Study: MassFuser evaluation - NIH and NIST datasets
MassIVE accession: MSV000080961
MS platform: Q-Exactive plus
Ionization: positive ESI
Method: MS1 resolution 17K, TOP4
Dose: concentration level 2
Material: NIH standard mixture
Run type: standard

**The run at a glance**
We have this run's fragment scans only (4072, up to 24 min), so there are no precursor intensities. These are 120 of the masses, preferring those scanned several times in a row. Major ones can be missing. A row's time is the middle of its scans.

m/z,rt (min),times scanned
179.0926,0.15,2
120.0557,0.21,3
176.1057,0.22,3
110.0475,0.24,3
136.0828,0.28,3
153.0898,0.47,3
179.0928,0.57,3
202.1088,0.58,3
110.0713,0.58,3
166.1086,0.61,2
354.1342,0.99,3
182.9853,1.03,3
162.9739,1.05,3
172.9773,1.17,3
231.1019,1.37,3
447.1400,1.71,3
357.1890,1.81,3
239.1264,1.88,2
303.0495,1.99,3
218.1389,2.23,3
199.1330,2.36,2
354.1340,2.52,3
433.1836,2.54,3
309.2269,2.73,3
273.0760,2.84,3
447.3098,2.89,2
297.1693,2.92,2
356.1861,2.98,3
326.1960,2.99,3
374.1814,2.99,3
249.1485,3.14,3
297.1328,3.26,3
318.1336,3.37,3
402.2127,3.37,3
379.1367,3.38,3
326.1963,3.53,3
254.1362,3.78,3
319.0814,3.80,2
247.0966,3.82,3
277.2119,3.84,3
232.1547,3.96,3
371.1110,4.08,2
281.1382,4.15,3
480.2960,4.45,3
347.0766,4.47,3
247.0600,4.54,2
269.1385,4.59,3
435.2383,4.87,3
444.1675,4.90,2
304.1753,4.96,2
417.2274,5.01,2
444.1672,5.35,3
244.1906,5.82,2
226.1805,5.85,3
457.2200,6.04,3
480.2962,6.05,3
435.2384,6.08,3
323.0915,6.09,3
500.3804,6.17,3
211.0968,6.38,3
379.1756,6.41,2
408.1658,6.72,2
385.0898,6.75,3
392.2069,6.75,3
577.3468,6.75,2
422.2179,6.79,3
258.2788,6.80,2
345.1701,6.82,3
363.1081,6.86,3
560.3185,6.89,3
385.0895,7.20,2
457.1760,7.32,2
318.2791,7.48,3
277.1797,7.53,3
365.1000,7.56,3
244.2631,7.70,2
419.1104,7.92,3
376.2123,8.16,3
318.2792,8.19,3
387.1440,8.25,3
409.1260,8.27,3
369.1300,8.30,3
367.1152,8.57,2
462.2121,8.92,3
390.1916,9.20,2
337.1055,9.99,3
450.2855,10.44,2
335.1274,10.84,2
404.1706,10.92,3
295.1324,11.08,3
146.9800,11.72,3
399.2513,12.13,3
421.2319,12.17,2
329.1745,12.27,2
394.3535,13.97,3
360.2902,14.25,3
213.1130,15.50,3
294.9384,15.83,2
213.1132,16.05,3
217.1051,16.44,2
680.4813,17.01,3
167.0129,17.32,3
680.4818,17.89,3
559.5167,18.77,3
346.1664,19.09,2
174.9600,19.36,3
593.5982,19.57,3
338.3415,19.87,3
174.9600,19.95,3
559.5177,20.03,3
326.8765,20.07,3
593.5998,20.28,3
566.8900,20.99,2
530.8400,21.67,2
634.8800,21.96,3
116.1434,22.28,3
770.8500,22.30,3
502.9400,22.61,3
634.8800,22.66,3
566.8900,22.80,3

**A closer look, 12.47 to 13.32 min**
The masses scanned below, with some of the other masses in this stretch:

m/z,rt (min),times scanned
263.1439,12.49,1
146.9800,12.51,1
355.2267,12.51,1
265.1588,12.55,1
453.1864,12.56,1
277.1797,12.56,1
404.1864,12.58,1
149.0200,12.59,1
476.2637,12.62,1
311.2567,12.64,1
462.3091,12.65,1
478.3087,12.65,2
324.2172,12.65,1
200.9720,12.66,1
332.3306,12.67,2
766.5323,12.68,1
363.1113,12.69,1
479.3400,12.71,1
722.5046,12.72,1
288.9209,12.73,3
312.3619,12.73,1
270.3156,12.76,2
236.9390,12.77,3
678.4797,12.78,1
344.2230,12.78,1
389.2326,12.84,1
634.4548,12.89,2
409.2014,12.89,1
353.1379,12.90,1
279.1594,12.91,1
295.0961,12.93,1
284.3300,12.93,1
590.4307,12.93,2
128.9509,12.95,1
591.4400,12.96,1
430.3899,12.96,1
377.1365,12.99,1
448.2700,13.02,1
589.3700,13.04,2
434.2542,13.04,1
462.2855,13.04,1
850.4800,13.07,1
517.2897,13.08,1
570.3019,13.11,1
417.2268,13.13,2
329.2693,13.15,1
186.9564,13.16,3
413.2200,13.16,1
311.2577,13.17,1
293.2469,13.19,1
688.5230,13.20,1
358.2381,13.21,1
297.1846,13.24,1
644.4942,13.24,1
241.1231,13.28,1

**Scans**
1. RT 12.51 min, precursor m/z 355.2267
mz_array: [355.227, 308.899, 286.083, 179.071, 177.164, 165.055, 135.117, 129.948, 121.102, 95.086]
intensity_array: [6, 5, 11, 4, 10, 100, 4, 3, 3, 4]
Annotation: [M+H-H2O]+ of C23H32O4; a weak lead is LL-Z1272.Episilon, CC(=CCc1c(O)cc(C)c(C=O)c1O)CCC1(C)C(C)CCC(=O)C1C or something close to it. Confidence 0.59.
Chance of each structure for C23H32O4 [M+H-H2O]+: LL-Z1272.Episilon, CC(=CCc1c(O)cc(C)c(C=O)c1O)CCC1(C)C(C)CCC(=O)C1C: 33% | not listed: 67%
Peak assignments: 355.227 C23H31O3+ precursor | 179.071 C10H11O3+ | 177.164 C13H21+ | 165.055 C9H9O3+

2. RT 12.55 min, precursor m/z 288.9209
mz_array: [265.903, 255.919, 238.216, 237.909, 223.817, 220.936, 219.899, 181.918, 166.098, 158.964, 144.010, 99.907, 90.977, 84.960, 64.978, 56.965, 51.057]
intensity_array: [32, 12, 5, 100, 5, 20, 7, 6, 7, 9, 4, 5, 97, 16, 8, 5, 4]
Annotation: Likely inorganic or metal-containing ion. Confidence 0.80.

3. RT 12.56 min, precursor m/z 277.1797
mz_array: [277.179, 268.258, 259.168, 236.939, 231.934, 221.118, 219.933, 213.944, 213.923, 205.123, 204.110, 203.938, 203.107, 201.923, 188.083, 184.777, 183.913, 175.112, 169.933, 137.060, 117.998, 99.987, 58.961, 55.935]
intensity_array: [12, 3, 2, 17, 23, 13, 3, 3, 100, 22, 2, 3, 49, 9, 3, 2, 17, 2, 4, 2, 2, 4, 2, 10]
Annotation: Ion formula C17H25O3+; adduct and structure open. A better scan would help confirm this. Much of the strong signal is not assigned to this ion.

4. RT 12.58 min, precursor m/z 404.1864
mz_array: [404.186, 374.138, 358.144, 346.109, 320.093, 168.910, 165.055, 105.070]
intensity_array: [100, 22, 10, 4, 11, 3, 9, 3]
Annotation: Best ion formula, uncertain: C25H26NO4+. Confidence 0.79.
Peak assignments: 404.186 C25H26NO4+ precursor | 374.138 C23H20NO4+ | 358.144 C23H20NO3+ | 346.109 C21H16NO4+ | 320.093 C19H14NO4+ | 165.055 C9H9O3+ | 105.070 C8H9+

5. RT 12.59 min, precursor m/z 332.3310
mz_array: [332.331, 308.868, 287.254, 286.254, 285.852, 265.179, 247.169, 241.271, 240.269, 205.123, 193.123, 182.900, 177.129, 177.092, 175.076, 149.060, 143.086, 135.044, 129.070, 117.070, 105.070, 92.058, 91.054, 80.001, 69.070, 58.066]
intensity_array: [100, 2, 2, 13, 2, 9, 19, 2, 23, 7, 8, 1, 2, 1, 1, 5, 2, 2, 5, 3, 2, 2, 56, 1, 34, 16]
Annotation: [M]+ of C23H42N; a weak lead is Benzyl-dimethyl-tetradecylammonium, CCCCCCCCCCCCCC[N+](C)(C)Cc1ccccc1 or something close to it. Confidence 0.58. Likely class: Benzene and substituted derivatives.
Peak assignments: 332.331 C23H42N+ precursor | 240.269 C16H34N+ | 117.070 C9H9+ | 91.054 C7H7+ | 69.070 C5H9+ | 58.066 C3H8N+

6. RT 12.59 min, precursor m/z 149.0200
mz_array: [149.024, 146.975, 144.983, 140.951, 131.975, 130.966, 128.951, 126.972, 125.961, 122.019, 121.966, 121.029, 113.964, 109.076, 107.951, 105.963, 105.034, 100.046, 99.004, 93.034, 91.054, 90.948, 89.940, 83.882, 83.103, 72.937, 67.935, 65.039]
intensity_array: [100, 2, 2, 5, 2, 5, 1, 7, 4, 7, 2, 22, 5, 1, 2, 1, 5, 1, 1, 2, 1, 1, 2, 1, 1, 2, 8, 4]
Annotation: Likely inorganic or metal-containing ion. Confidence 0.80.

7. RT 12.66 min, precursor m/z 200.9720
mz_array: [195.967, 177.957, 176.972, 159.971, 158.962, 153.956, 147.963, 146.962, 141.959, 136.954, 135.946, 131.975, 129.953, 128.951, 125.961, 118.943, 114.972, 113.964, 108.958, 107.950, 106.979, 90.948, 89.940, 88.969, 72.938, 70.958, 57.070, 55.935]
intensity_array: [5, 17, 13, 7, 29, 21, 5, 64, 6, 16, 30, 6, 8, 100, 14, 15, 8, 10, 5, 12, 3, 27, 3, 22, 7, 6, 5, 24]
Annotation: Likely inorganic or metal-containing ion. Confidence 0.80.

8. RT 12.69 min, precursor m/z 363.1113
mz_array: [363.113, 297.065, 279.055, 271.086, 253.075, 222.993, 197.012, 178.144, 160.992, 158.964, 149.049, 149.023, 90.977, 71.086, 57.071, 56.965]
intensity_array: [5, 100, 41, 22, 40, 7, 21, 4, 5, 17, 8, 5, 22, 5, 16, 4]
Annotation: Likely metal adduct ion. Confidence 0.61.

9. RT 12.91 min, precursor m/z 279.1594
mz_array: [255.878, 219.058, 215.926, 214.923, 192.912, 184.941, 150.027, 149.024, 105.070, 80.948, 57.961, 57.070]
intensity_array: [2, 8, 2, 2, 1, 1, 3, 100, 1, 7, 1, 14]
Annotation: Formula candidates: C16H23O4+, score 0.65. If right, neutral C16H22O4, [M+H]+. If C16H23O4+: fragments: 149.024 C8H5O3+, 57.070 C4H9+. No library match.

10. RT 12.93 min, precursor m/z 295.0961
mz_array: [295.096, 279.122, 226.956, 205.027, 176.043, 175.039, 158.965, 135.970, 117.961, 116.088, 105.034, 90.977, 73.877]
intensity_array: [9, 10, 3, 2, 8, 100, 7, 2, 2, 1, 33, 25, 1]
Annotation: Formula candidates: C18H15O4+, score 0.56. If right, neutral C18H14O4, [M+H]+. If C18H15O4+: assigned product ions: 175.039 C10H7O3+, 105.034 C7H5O+. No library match.

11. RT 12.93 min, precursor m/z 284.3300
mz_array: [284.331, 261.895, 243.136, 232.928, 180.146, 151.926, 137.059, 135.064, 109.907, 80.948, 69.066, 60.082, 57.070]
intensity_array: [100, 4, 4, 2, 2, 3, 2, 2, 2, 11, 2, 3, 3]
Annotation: Small ions: 60.082 C3H10N+, 57.070 C4H9+. No formula scored well. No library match.

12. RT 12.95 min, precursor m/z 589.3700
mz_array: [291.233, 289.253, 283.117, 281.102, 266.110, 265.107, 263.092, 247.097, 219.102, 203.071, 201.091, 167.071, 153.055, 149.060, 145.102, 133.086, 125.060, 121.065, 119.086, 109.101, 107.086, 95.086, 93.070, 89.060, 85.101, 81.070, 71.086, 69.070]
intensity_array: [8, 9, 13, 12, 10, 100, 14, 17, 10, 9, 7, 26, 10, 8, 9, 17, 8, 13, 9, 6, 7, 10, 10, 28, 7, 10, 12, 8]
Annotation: Best ion formula, uncertain: C34H53O8+. A better scan would help confirm this. Confidence 0.64.
Peak assignments: 291.233 C19H31O2+ | 289.253 C20H33O+ | 283.117 C14H19O6+ | 281.102 C14H17O6+ | 265.107 C14H17O5+ | 263.092 C14H15O5+ | 247.097 C14H15O4+ | 219.102 C13H15O3+ | 203.071 C12H11O3+ | 201.091 C13H13O2+ | 167.071 C9H11O3+ | 153.055 C8H9O3+ | 149.060 C9H9O2+ | 145.102 C11H13+ | 125.060 C7H9O2+ | 121.065 C8H9O+ | 119.086 C9H11+ | 109.101 C8H13+ | 107.086 C8H11+ | 95.086 C7H11+ | 93.070 C7H9+ | 85.101 C6H13+ | 81.070 C6H9+ | 71.086 C5H11+ | 69.070 C5H9+

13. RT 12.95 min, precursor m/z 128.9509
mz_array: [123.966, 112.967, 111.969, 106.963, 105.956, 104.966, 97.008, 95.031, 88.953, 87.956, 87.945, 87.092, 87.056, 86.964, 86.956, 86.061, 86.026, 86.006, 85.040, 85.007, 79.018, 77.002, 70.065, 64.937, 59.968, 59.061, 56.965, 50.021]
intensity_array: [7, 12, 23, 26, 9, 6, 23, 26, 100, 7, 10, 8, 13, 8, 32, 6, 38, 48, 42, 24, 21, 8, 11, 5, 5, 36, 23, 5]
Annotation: No formula scored well. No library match.

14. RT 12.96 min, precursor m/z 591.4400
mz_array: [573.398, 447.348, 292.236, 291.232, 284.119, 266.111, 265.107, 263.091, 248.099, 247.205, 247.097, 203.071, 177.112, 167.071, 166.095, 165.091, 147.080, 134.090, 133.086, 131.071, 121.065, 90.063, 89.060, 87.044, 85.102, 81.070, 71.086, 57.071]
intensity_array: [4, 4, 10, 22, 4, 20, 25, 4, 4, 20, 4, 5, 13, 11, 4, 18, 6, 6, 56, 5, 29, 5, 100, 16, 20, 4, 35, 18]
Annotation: Small ions: 133.086 C6H13O3+, 121.065 C8H9O+, 89.060 C4H9O2+, 87.044 C4H7O2+, 85.102 C6H13+, 71.086 C5H11+, 57.071 C4H9+. Often a marker: 133.086 (polyethylene glycol unit), 89.060 (polyethylene glycol unit); isomers are possible. No formula scored well. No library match.

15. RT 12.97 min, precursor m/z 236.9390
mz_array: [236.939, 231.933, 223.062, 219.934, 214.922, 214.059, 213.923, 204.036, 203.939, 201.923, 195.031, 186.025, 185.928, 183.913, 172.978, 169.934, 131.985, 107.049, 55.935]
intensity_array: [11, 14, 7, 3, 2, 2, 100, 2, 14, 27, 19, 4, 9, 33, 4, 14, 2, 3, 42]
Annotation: Likely inorganic or metal-containing ion. Confidence 0.80.

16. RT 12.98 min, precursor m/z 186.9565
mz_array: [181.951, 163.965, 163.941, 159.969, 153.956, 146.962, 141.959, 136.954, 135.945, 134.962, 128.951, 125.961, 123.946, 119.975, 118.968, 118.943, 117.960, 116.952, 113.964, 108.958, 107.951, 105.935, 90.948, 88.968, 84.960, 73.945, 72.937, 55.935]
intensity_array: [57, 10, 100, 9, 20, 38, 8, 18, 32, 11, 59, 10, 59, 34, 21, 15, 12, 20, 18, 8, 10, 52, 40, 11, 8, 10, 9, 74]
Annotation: Likely inorganic or metal-containing ion. Confidence 0.80.

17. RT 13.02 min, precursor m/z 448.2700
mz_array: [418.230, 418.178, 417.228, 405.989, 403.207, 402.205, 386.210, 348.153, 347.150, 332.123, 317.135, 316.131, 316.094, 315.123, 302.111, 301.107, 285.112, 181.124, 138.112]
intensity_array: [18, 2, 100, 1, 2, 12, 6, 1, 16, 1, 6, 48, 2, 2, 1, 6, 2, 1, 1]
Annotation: Best ion formula, uncertain: C25H38NO6+. Confidence 0.68.
Peak assignments: 417.228 C24H33O6+ | 402.205 C23H30O6+• | 347.150 C19H23O6+ | 316.131 C18H20O5+•

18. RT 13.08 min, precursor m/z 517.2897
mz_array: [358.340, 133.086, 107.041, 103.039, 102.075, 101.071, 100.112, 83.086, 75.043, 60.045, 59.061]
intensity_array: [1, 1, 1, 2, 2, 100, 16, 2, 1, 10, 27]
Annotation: Small ions: 101.071 C4H9N2O+, 100.112 C6H14N+, 60.045 C2H6NO+, 59.061 C2H7N2+. Formula candidates: C28H41N2O7+, score 0.16. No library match.

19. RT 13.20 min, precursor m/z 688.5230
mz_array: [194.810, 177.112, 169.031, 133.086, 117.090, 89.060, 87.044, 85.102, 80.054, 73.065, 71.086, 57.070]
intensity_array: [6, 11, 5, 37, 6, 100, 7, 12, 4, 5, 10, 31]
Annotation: [M+NH4]+ of C34H70O12; a weak lead is CCCCCCCCCCCCOCCOCCOCCOCCOCCOCCOCCOCCOCCOCCOCCO or something close to it. Confidence 0.57. Likely class: Organooxygen compounds.
Peak assignments: 177.112 C8H17O4+ | 133.086 C6H13O3+ | 117.090 C6H13O2+ | 89.060 C4H9O2+ | 87.044 C4H7O2+ | 85.102 C6H13+ | 73.065 C4H9O+ | 71.086 C5H11+ | 57.070 C4H9+

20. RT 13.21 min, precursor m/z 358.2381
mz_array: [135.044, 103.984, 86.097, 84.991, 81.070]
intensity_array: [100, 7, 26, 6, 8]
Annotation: C22H32NO3+; most likely C22H31NO3 as [M+H]+. No structure assigned. Confidence 0.73. Likely class: Benzodioxoles.
Peak assignments: 135.044 C8H7O2+ | 86.097 C5H12N+ | 84.991 C3HO3+ | 81.070 C6H9+

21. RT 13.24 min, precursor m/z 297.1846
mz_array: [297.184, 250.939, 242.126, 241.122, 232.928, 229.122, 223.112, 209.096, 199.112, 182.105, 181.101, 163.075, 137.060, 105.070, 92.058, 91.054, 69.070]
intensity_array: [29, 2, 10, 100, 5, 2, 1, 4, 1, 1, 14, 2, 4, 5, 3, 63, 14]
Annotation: Tentatively 3-methoxy-5-(2-phenylethyl)-2-prenylphenol, COc1cc(CCc2ccccc2)cc(O)c1CC=C(C)C (C20H24O2, [M+H]+). Confidence 0.60. Likely class: Stilbenes.
Chance of each structure for C20H24O2 [M+H]+: 3-methoxy-5-(2-phenylethyl)-2-prenylphenol, COc1cc(CCc2ccccc2)cc(O)c1CC=C(C)C: 60% | COc1cc(CCc2ccccc2)c2c(c1)OC(C)(C)CC2: 3% | not listed: 37%
Peak assignments: 297.184 C20H25O2+ precursor | 241.122 C16H17O2+ | 181.101 C14H13+ | 137.060 C8H9O2+ | 105.070 C8H9+ | 91.054 C7H7+ | 69.070 C5H9+

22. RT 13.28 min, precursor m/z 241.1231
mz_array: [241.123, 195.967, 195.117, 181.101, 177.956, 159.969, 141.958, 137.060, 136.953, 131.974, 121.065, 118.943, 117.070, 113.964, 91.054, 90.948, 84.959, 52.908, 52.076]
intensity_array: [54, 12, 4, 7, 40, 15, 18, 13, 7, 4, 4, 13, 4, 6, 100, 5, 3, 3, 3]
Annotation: Ion formula C16H17O2+; adduct and structure open. A better scan would help confirm this. Confidence 0.96.
Peak assignments: 241.123 C16H17O2+ precursor | 195.117 C15H15+ | 181.101 C14H13+ | 137.060 C8H9O2+ | 91.054 C7H7+

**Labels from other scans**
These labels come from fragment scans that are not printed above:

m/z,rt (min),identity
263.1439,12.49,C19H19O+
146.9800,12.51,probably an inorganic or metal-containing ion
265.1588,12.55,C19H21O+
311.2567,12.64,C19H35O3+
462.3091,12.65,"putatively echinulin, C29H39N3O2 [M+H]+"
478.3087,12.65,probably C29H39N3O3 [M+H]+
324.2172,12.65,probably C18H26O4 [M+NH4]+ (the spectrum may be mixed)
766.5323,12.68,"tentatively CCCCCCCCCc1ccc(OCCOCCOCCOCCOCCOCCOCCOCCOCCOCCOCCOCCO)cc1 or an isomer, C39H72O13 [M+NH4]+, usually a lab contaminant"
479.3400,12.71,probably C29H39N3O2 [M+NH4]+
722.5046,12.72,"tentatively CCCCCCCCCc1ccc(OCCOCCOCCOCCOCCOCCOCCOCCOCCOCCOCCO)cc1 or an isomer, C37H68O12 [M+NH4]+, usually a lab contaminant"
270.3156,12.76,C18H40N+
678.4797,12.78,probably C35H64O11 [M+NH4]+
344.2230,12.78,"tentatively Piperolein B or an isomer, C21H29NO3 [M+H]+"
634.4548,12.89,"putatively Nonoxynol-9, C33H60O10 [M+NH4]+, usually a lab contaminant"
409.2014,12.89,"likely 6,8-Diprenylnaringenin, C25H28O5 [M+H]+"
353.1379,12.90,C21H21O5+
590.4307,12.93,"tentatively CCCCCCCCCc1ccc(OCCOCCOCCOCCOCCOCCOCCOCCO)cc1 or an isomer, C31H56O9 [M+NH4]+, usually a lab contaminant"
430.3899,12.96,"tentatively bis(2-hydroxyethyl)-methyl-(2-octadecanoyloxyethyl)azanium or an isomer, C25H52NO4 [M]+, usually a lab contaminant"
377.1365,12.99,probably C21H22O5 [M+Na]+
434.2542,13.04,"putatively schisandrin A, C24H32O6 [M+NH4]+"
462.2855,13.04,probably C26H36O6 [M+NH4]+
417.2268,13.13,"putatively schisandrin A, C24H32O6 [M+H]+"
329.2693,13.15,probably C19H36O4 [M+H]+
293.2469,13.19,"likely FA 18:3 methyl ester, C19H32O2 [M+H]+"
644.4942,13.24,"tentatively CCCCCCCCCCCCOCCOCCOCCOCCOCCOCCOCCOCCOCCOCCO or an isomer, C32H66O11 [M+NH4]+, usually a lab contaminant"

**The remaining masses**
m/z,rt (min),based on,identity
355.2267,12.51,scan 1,"tentatively LL-Z1272.Episilon or an isomer, C23H32O4 [M+H-H2O]+"
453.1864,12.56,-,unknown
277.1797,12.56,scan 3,probably C17H25O3+ (the spectrum may be mixed)
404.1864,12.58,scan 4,tentatively C25H26NO4+
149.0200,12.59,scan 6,probably an inorganic or metal-containing ion
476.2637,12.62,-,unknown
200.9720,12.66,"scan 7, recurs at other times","probably an inorganic or metal-containing ion (perhaps background, or a peak's tail)"
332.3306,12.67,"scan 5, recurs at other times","tentatively Benzyl-dimethyl-tetradecylammonium or an isomer, C23H42N [M]+, usually a lab contaminant (perhaps background, or a peak's tail)"
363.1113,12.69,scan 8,probably a metal adduct ion
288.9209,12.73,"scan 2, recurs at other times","probably an inorganic or metal-containing ion (perhaps background, or a peak's tail)"
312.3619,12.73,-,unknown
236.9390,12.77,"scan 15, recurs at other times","probably an inorganic or metal-containing ion (perhaps background, or a peak's tail)"
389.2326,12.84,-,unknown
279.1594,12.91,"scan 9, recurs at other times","unknown (perhaps background, or a peak's tail)"
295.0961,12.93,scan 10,unknown
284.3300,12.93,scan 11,unknown
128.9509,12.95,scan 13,unknown
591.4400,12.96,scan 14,unknown
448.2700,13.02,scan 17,tentatively C25H38NO6+
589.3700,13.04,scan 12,tentatively C34H53O8+
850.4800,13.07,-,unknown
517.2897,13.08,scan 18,unknown
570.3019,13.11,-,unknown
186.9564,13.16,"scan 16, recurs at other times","probably an inorganic or metal-containing ion (perhaps background, or a peak's tail)"
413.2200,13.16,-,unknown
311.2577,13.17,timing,probably [M+H-H2O]+ of the molecule that gives 329.2693 (C19H36O4)
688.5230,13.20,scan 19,"tentatively CCCCCCCCCCCCOCCOCCOCCOCCOCCOCCOCCOCCOCCOCCOCCO or an isomer, C34H70O12 [M+NH4]+, usually a lab contaminant"
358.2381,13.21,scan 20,probably C22H31NO3 [M+H]+
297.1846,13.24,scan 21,"tentatively 3-methoxy-5-(2-phenylethyl)-2-prenylphenol, C20H24O2 [M+H]+"
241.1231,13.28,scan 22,probably C16H17O2+

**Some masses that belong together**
- At 13.15 min, 2 masses probably come from one molecule, C19H36O4: 329.2693 [M+H]+ and 311.2577 [M+H-H2O]+.